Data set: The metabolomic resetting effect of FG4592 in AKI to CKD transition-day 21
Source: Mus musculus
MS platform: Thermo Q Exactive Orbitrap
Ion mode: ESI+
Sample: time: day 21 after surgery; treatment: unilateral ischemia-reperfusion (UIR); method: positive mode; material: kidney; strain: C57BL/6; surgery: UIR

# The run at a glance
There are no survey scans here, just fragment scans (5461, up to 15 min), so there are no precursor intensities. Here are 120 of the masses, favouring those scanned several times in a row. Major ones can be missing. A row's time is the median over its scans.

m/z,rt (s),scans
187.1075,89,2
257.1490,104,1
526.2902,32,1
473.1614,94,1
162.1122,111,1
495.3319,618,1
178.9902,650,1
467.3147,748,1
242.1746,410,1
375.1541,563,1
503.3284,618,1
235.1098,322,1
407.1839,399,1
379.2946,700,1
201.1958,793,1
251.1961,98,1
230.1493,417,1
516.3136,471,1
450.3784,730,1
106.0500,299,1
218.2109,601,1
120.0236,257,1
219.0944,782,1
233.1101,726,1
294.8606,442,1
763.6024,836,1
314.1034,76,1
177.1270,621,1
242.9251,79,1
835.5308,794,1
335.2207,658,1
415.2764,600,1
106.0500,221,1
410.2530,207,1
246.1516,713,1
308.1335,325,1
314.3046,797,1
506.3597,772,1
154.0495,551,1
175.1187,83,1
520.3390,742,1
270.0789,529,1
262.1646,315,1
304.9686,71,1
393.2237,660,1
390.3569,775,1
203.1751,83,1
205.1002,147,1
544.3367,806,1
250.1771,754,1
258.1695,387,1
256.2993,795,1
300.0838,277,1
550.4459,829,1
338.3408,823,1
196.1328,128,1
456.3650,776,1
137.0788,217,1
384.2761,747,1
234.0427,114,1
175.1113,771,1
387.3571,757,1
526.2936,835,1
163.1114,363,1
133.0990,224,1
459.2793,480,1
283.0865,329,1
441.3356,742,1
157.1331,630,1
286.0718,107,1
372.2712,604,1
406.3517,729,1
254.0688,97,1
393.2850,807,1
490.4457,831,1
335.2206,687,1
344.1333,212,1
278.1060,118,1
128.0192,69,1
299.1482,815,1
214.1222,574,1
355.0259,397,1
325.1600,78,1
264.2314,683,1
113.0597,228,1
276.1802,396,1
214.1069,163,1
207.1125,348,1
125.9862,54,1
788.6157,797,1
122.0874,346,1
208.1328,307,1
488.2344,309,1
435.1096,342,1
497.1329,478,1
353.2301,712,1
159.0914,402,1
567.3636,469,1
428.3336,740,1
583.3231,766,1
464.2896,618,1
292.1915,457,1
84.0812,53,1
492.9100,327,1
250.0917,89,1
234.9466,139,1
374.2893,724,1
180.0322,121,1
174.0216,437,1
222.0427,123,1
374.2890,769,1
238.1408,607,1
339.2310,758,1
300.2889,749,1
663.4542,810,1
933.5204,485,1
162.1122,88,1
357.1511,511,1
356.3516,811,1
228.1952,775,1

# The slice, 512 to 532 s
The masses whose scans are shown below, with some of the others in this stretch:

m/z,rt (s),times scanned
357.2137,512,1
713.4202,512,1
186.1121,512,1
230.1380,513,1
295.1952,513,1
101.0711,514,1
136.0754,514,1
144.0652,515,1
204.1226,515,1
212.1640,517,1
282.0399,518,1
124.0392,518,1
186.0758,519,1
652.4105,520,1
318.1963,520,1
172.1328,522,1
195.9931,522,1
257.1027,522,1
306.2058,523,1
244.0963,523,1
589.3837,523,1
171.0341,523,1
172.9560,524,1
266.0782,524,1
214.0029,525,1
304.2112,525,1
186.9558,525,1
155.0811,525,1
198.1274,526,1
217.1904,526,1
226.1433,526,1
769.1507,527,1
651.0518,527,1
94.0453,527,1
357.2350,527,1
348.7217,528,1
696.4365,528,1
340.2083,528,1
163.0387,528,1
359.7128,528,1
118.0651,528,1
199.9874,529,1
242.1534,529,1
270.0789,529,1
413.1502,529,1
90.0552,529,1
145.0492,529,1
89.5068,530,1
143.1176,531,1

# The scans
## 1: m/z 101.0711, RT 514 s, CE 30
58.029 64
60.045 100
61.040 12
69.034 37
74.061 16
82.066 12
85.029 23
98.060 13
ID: Ion formula C4H9N2O+; adduct and structure open.
Peak formulas, by exact mass: 58.029 = C2H4NO+; 60.045 = C2H6NO+; 74.061 = C3H8NO+

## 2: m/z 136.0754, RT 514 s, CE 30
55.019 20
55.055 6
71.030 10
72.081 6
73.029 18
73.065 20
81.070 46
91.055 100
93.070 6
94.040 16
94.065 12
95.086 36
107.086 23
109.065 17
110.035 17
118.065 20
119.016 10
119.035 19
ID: Ion formula C8H10NO+; adduct and structure open.
Peak formulas, by exact mass: 55.019 = C3H3O+; 55.055 = C4H7+; 81.070 = C6H9+; 91.055 = C7H7+; 93.070 = C7H9+; 94.065 = C6H8N+; 109.065 = C7H9O+; 118.065 = C8H8N+

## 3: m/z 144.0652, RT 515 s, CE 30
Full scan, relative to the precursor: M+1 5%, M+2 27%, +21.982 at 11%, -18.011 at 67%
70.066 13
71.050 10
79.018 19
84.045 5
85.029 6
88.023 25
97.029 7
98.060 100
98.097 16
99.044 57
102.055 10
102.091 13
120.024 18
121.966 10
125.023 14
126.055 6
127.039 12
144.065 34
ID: Ion formula C6H10NO3+; adduct and structure open.
Peak formulas, by exact mass: 70.066 = C4H8N+; 71.050 = C4H7O+; 79.018 = C5H3O+; 84.045 = C4H6NO+; 85.029 = C4H5O2+; 97.029 = C5H5O2+; 98.060 = C5H8NO+; 99.044 = C5H7O2+; 102.055 = C4H8NO2+; 126.055 = C6H8NO2+; 127.039 = C6H7O3+; 144.065 = precursor

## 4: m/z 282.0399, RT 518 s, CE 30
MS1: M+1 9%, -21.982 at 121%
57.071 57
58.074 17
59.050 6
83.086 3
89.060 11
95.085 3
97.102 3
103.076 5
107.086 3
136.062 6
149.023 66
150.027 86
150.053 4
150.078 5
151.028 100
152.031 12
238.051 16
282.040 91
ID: Neutral losses: CO2 to 238.051. By mass alone: 150.078 C6H8N5+, 149.023 C8H5O3+, 136.062 C5H6N5+, 89.060 C4H9O2+.

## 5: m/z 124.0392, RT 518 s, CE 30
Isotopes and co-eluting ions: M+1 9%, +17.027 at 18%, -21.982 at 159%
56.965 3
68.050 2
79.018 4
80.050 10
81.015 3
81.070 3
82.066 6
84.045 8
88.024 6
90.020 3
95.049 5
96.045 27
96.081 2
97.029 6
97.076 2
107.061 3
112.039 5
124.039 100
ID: Ion formula C6H6NO2+; adduct and structure open.
Peak formulas, by exact mass: 68.050 = C4H6N+; 79.018 = C5H3O+; 80.050 = C5H6N+; 96.045 = C5H6NO+; 97.029 = C5H5O2+; 124.039 = precursor

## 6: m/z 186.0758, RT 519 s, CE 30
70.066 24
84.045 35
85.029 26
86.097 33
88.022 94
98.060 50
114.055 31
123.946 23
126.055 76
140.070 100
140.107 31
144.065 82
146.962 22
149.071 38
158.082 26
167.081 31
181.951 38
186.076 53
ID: Ion formula C8H12NO4+; adduct and structure open.
Peak formulas, by exact mass: 70.066 = C4H8N+; 84.045 = C4H6NO+; 85.029 = C4H5O2+; 86.097 = C5H12N+; 98.060 = C5H8NO+; 114.055 = C5H8NO2+; 126.055 = C6H8NO2+; 140.070 = C7H10NO2+; 144.065 = C6H10NO3+; 158.082 = C7H12NO3+; 186.076 = precursor

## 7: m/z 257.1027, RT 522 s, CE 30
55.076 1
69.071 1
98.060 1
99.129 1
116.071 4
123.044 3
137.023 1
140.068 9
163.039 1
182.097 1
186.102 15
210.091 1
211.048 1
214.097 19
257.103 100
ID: C13H13N4O2+; most likely C13H12N4O2 as [M+H]+. No structure assigned. Likely class: Pteridines and derivatives.
Chance of each structure for C13H12N4O2 [M+H]+: Lumiflavin, Cc1cc2nc3c(O)nc(=O)nc-3n(C)c2cc1C, p=0.44; none of these, p=0.56
Peak formulas, by exact mass: 69.071 = C5H9+; 98.060 = C5H8NO+; 123.044 = C7H7O2+; 186.102 = C11H12N3+; 214.097 = C12H12N3O+; 257.103 = precursor

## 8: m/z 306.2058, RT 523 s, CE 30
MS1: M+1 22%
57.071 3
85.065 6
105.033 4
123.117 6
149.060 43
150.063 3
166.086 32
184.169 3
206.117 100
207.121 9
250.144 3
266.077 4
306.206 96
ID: C18H28NO3+; most likely C18H27NO3 as [M+H]+. No structure assigned. Likely class: Benzene and substituted derivatives.
Chance of each structure for C18H27NO3 [M+H]+: CC1(C)CC(O)CC(C)(C)N1CCOC(=O)c1ccccc1 (in silico), p=0.20; none of these, p=0.80
Peak formulas, by exact mass: 85.065 = C5H9O+; 123.117 = C9H15+; 149.060 = C9H9O2+; 166.086 = C9H12NO2+; 206.117 = C12H16NO2+; 306.206 = precursor

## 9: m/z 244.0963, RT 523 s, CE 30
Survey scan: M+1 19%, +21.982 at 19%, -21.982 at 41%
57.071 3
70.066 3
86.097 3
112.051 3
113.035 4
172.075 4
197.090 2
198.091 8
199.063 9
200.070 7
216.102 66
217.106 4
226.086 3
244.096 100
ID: C14H14NO3+; most likely C14H13NO3 as [M+H]+. No structure assigned.
Chance of each structure for C14H13NO3 [M+H]+: 9-(2-hydroxyethyl)carbazole-3,6-diol, OCCn1c2ccc(O)cc2c2cc(O)ccc21, p=0.21; 9-(2-hydroxyethyl)carbazole-2,7-diol, OCCn1c2cc(O)ccc2c2ccc(O)cc21, p=0.14; 9-(2-hydroxyethyl)carbazole-2,3-diol, OCCn1c2ccccc2c2cc(O)c(O)cc21, p=0.11; 9-(2-hydroxyethyl)carbazole-3,4-diol, OCCn1c2ccccc2c2c(O)c(O)ccc21, p=0.05; 9-(2-hydroxyethyl)carbazole-4,5-diol, OCCn1c2cccc(O)c2c2c(O)cccc21, p=0.03; none of these, p=0.46
Peak formulas, by exact mass: 57.071 = C4H9+; 70.066 = C4H8N+; 172.075 = C11H10NO+; 198.091 = C13H12NO+; 199.063 = C12H9NO2+•; 200.070 = C12H10NO2+; 216.102 = C13H14NO2+; 226.086 = C14H12NO2+; 244.096 = precursor

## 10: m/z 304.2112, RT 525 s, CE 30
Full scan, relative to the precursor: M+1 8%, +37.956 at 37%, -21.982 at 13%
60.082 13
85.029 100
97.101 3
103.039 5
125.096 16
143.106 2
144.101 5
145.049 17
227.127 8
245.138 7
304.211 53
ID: Level 3: CAR 8:0;O | C15H29NO5 | [M+H]+.
Peak formulas, by exact mass: 60.082 = C3H10N+; 85.029 = C4H5O2+; 103.039 = C4H7O3+; 125.096 = C8H13O+; 145.049 = C6H9O4+; 227.127 = C12H19O4+; 304.211 = precursor

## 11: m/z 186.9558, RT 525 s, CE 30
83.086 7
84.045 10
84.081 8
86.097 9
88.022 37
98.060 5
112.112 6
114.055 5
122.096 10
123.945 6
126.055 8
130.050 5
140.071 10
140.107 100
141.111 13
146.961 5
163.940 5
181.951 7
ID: Likely iron adduct ion: FeC4H5NO4+. A better scan would help confirm this. The spectrum may be mixed.

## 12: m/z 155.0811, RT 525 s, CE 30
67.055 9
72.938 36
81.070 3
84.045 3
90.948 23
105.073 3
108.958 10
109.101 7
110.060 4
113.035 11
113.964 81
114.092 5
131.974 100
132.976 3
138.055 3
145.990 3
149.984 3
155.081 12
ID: Tentative composition C7H11N2O2+. This ion alone may not settle the call. Some main peaks are unassigned, so the spectrum may be mixed. The spectrum may be mixed.

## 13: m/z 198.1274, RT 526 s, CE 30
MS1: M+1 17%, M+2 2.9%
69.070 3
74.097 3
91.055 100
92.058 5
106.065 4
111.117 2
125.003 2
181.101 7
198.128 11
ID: Ion formula C14H16N+; adduct and structure open. Likely class: Benzene and substituted derivatives.
Peak formulas, by exact mass: 91.055 = C7H7+; 106.065 = C7H8N+; 181.101 = C14H13+; 198.128 = precursor

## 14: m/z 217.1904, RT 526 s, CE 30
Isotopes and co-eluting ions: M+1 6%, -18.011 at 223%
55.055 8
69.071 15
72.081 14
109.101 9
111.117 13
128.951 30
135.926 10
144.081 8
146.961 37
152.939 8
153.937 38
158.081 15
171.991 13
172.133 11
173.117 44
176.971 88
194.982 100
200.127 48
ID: Tentative composition C11H25N2O2+. This ion alone may not settle the call. Some main peaks are unassigned, so the spectrum may be mixed.

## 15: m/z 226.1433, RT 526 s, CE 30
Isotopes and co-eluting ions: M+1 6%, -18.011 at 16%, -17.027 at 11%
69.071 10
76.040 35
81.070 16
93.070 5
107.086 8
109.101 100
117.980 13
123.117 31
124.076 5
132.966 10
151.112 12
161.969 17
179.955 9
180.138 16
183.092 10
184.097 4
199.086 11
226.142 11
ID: C12H20NO3+; most likely C12H19NO3 as [M+H]+. No structure assigned.
Chance of each structure for C12H19NO3 [M+H]+: 2-(3,7-dimethylocta-2,6-dienoylamino)acetic acid, CC(C)=CCCC(C)=CC(=O)NCC(=O)O (in silico), p=0.06; none of these, p=0.94
Peak formulas, by exact mass: 69.071 = C5H9+; 76.040 = C2H6NO2+; 81.070 = C6H9+; 93.070 = C7H9+; 107.086 = C8H11+; 109.101 = C8H13+; 123.117 = C9H15+; 124.076 = C7H10NO+; 151.112 = C10H15O+; 180.138 = C11H18NO+; 226.142 = precursor

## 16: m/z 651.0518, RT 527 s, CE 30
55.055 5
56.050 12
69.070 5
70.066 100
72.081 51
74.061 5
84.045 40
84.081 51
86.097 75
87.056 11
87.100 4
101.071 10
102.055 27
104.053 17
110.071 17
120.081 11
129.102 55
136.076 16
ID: By mass alone: 136.076 C8H10NO+, 129.102 C6H13N2O+, 120.081 C8H10N+, 110.071 C5H8N3+, 102.055 C4H8NO2+, 101.071 C4H9N2O+, 87.056 C3H7N2O+, 86.097 C5H12N+, 84.081 C5H10N+, 84.045 C4H6NO+, 74.061 C3H8NO+, 72.081 C4H10N+, 70.066 C4H8N+, 69.070 C5H9+. The spectrum may be mixed.

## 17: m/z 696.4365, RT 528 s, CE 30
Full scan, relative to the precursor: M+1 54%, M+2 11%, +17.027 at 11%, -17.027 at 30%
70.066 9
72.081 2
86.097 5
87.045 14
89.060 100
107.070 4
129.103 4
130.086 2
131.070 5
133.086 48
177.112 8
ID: [M+NH4]+ of C30H62O16, probably HO-PEG15-OH, OCCOCCOCCOCCOCCOCCOCCOCCOCCOCCOCCOCCOCCOCCOCCO. Likely class: Organooxygen compounds.
Chance of each structure for C30H62O16 [M+NH4]+: HO-PEG15-OH, OCCOCCOCCOCCOCCOCCOCCOCCOCCOCCOCCOCCOCCOCCOCCO, p=0.88; none of these, p=0.12
Peak formulas, by exact mass: 87.045 = C4H7O2+; 89.060 = C4H9O2+ (piece *CCOCCO); 107.070 = C4H11O3+ (piece *OCCOCCO); 131.070 = C6H11O3+; 133.086 = C6H13O3+ (piece *CCOCCOCCO); 177.112 = C8H17O4+ (piece *CCOCCOCCOCCO)

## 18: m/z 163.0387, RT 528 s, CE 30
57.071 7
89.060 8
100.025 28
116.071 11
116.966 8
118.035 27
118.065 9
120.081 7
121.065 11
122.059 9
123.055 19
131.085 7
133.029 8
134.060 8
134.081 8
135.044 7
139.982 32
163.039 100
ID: By mass alone: 116.071 C5H10NO2+, 89.060 C4H9O2+. The spectrum may be mixed.

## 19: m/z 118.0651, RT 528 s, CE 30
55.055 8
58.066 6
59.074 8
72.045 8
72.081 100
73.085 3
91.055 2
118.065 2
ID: Ion formula C8H8N+; adduct and structure open. The spectrum may be mixed.

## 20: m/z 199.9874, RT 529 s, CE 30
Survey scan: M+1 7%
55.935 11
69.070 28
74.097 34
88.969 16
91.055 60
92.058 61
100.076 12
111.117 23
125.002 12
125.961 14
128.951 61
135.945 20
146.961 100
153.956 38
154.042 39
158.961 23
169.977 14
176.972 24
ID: Reads as inorganic or metal-containing ion.

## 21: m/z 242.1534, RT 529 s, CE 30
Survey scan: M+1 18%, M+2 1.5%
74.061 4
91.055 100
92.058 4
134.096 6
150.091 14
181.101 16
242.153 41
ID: Ion formula C16H20NO+; adduct and structure open. Likely class: Benzene and substituted derivatives.
Peak formulas, by exact mass: 91.055 = C7H7+; 134.096 = C9H12N+; 150.091 = C9H12NO+; 181.101 = C14H13+; 242.153 = precursor

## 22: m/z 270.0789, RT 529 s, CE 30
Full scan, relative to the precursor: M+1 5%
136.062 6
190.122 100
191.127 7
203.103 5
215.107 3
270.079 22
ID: Neutral losses: SO3 to 190.122. By mass alone: 136.062 C5H6N5+. Candidate ion formulas, none certain: C12H16NO4S+ 0.47.

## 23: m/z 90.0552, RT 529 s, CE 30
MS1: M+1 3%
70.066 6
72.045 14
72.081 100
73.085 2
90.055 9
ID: Ion formula C3H8NO2+; adduct and structure open. Some main peaks are unassigned, so the spectrum may be mixed.

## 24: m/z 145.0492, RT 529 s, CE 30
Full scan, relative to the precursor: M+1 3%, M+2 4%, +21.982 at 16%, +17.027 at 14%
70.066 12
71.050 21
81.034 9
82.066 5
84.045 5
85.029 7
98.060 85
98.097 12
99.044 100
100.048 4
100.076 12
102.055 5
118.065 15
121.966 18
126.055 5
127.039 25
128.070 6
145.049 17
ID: Neutral losses: H2O to 127.039, CH2O2 to 99.044, C2H2O3 to 71.050. By mass alone: 127.039 C6H7O3+, 99.044 C5H7O2+, 85.029 C4H5O2+, 84.045 C4H6NO+, 81.034 C5H5O+, 71.050 C4H7O+.

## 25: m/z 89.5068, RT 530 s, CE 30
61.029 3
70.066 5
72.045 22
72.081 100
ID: No annotation. The spectrum may be mixed.

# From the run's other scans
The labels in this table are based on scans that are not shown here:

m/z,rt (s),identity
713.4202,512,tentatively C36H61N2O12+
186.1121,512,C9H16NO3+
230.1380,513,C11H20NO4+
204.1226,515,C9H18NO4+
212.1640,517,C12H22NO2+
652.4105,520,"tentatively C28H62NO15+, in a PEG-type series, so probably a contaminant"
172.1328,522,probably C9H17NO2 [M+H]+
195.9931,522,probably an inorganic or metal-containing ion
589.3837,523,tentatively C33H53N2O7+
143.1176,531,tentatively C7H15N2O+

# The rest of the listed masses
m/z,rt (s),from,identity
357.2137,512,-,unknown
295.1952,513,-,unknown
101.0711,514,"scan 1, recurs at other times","C4H9N2O+ (perhaps background, or a peak's tail)"
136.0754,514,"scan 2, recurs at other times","C8H10NO+ (perhaps background, or a peak's tail)"
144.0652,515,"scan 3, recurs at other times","C6H10NO3+ (perhaps background, or a peak's tail)"
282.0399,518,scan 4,unknown
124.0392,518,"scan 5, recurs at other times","C6H6NO2+ (perhaps background, or a peak's tail)"
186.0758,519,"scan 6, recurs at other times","C8H12NO4+ (perhaps background, or a peak's tail)"
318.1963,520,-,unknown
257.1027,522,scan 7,probably C13H12N4O2 [M+H]+
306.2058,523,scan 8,probably C18H27NO3 [M+H]+
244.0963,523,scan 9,probably C14H13NO3 [M+H]+
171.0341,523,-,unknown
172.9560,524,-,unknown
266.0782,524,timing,probably [M+Na]+ of the molecule that gives 244.0963 (C14H13NO3)
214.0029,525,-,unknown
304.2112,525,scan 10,"CAR 8:0;O, C15H29NO5 [M+H]+"
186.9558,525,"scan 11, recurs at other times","probably an iron adduct ion (perhaps background, or a peak's tail)"
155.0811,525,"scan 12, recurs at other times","tentatively C7H11N2O2+ (the spectrum may be mixed) (perhaps background, or a peak's tail)"
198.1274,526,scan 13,C14H16N+
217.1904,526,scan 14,tentatively C11H25N2O2+ (the spectrum may be mixed)
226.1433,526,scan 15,probably C12H19NO3 [M+H]+
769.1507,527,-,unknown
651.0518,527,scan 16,unknown
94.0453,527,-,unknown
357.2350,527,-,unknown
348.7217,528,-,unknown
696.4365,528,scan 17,"likely HO-PEG15-OH, C30H62O16 [M+NH4]+, usually a lab contaminant"
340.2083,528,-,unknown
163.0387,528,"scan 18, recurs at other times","unknown (perhaps background, or a peak's tail)"
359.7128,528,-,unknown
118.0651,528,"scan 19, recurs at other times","probably C8H8N+ (the spectrum may be mixed) (perhaps background, or a peak's tail)"
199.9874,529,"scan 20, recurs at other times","probably an inorganic or metal-containing ion (perhaps background, or a peak's tail)"
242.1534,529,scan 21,C16H20NO+
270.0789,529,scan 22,unknown
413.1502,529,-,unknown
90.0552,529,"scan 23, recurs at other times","probably C3H8NO2+ (the spectrum may be mixed) (perhaps background, or a peak's tail)"
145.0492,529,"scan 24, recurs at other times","unknown (perhaps background, or a peak's tail)"
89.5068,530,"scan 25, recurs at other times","unknown (perhaps background, or a peak's tail)"

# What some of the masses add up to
- At 523 s, 2 masses probably come from one molecule, C14H13NO3: 244.0963 [M+H]+ and 266.0782 [M+Na]+.